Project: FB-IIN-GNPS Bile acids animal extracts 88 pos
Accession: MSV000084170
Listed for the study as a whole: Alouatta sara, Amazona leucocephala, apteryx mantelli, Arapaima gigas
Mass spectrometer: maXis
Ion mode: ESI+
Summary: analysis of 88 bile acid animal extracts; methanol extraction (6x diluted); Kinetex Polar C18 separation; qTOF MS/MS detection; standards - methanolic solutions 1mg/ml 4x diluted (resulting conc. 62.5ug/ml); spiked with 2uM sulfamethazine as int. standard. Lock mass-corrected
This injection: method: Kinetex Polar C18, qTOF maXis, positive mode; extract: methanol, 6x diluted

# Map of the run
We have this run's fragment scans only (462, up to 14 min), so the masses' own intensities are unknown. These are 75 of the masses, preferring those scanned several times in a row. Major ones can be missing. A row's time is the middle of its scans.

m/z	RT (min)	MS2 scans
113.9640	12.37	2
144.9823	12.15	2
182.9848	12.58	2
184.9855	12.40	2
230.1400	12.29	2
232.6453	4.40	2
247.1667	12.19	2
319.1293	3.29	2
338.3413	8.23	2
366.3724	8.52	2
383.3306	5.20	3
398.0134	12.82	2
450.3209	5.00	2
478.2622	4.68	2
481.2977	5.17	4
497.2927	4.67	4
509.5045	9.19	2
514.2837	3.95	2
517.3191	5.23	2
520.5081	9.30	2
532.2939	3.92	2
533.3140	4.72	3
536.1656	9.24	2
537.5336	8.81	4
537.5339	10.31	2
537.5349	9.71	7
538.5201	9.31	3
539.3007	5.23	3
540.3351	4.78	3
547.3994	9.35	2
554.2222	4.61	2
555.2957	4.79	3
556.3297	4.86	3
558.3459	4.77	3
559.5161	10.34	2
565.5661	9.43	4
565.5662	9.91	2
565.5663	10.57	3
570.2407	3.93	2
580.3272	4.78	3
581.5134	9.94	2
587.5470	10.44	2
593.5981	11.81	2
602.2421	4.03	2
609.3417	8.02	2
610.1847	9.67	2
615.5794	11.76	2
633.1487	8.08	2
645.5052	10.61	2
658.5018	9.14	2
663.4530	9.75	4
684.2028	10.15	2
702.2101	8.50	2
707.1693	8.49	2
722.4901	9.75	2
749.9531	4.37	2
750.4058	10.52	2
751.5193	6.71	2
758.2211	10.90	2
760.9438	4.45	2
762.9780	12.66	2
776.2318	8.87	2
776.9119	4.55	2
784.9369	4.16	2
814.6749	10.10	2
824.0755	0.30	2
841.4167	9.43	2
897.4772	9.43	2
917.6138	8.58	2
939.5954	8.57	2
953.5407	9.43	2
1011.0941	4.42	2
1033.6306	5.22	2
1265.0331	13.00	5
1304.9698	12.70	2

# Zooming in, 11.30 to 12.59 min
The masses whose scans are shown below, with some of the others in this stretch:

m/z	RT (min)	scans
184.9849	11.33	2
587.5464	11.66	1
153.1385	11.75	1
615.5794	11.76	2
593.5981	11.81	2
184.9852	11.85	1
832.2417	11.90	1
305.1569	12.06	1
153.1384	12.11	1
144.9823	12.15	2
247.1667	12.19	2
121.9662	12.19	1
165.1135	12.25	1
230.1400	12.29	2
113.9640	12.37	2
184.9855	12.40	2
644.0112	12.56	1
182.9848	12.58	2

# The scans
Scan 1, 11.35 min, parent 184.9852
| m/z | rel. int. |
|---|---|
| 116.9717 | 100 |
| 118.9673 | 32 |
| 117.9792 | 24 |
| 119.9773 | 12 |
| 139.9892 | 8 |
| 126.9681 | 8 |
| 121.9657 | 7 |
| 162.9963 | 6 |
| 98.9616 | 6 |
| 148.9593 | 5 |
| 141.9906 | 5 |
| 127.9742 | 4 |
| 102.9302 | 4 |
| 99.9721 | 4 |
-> Likely inorganic or metal-containing ion. Estimated probability 0.80.

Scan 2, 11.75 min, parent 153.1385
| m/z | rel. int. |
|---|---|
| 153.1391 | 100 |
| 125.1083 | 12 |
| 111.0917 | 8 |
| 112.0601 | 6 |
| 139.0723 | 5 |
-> The ion is C9H17N2+.

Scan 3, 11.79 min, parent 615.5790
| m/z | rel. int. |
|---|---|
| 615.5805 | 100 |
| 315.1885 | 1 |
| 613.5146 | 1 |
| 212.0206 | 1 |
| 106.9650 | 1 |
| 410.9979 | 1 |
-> The ion is C38H76N2NaO2+. Another ion of the same compound would help confirm this.

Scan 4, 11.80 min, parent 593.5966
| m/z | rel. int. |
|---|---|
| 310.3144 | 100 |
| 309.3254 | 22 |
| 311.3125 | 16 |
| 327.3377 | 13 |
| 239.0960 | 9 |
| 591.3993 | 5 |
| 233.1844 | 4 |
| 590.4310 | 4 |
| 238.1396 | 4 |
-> Ion formula probably C38H77N2O2+. This spectrum alone may not be enough to confirm it. Some main peaks are unassigned, so the spectrum may be mixed.

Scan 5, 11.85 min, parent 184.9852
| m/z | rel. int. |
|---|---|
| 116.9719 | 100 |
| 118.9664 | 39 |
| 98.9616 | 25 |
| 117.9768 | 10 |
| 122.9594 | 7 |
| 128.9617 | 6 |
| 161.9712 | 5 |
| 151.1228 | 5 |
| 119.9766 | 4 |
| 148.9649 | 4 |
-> Likely inorganic or metal-containing ion. Estimated probability 0.80.

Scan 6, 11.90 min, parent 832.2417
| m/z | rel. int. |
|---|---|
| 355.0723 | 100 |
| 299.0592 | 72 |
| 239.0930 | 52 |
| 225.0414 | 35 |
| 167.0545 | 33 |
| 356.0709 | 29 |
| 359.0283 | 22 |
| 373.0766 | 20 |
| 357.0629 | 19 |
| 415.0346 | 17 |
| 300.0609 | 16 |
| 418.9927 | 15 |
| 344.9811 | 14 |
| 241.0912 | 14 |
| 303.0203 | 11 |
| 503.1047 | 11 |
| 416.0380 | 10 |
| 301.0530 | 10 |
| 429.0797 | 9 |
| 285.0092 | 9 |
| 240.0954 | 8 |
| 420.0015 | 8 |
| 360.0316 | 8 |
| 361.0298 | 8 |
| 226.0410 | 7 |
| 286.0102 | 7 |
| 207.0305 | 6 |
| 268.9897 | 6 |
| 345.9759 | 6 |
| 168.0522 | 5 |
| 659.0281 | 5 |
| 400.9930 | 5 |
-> Likely siloxane background ion. Estimated probability 0.95.

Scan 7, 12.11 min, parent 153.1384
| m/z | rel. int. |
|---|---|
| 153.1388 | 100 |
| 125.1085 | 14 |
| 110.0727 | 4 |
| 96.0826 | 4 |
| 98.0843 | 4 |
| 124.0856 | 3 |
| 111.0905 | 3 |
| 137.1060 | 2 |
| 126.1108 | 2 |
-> The ion is C9H17N2+. A better scan would help confirm this.

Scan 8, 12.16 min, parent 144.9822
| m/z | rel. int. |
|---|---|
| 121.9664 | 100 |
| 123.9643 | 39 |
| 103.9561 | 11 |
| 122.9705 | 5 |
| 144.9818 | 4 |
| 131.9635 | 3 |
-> Likely inorganic or metal-containing ion. Estimated probability 0.80.

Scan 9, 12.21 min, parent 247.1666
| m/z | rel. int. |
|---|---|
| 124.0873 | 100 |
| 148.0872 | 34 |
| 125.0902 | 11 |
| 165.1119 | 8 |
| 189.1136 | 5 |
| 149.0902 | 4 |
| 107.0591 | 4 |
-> Ion formula probably C12H19N6+. Estimated probability 0.74.
Fragment ions: 124.0873: C6H10N3+ | 148.0872: C8H10N3+ (loss of C4H9N3) | 189.1136: C10H13N4+ (loss of C2H6N2)

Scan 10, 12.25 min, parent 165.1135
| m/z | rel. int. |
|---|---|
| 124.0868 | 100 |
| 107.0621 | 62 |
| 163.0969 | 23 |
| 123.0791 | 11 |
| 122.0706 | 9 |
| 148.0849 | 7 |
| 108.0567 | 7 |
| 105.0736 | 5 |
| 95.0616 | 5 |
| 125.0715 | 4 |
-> The ion is C8H13N4+. A better scan would help confirm this. Estimated probability 0.98.
Fragment ions: 122.0706: C6H8N3+ (loss of C2H5N) | 123.0791: C6H9N3+• | 124.0868: C6H10N3+ (loss of C2H3N)

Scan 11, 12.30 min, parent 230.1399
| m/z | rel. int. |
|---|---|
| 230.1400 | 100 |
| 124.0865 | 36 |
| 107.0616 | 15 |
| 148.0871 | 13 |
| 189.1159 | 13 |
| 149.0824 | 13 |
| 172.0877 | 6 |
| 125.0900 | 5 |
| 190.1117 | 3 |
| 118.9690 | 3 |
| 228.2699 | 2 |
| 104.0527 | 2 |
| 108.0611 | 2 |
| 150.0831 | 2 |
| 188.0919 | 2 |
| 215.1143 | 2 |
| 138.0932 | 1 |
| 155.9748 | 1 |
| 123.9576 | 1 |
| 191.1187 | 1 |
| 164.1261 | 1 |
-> Ion formula probably C12H16N5+. A better scan would help confirm this. Estimated probability 0.80.
Fragment ions: 124.0865: C6H10N3+ | 148.0871: C8H10N3+ (loss of C4H6N2) | 149.0824: C7H9N4+ (loss of C5H7N) | 172.0877: C10H10N3+ (loss of C2H6N2) | 230.1400: precursor

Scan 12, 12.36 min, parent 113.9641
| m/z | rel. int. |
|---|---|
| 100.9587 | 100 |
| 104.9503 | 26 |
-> Likely inorganic or metal-containing ion. A better scan would help confirm this. Estimated probability 0.78.

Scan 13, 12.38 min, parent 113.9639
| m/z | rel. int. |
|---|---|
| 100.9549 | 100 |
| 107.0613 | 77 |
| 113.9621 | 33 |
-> Likely inorganic or metal-containing ion. Estimated probability 0.80.

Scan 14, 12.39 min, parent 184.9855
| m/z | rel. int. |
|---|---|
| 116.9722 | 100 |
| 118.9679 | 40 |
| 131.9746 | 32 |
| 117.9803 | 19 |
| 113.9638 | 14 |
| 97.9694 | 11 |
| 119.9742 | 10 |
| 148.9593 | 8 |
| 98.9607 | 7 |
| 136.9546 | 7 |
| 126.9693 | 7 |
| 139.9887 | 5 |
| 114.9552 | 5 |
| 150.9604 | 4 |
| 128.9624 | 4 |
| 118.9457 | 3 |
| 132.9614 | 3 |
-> Likely inorganic or metal-containing ion. Estimated probability 0.80.

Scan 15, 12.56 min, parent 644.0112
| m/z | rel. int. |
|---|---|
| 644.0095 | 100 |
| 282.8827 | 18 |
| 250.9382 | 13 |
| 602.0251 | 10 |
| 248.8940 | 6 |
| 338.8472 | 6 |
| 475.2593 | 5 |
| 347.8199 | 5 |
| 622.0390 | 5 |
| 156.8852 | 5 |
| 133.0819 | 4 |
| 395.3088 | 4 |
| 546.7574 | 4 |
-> Likely inorganic or metal-containing ion. Estimated probability 0.65.

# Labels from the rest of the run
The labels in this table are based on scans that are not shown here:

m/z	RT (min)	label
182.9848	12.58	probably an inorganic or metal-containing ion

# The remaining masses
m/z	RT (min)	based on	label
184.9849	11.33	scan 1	probably an inorganic or metal-containing ion
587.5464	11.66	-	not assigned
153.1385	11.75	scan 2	probably C9H17N2+
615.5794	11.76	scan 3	probably C38H76N2NaO2+
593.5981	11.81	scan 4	tentatively C38H77N2O2+ (the spectrum may be mixed)
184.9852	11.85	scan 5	probably an inorganic or metal-containing ion
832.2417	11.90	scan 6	probably a siloxane background ion
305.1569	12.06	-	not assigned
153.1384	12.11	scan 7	probably C9H17N2+
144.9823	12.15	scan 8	probably an inorganic or metal-containing ion
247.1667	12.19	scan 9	tentatively C12H19N6+
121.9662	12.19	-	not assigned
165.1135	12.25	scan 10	probably C8H13N4+
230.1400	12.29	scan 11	tentatively C12H16N5+
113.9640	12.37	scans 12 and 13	probably an inorganic or metal-containing ion
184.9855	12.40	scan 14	probably an inorganic or metal-containing ion
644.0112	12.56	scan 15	probably an inorganic or metal-containing ion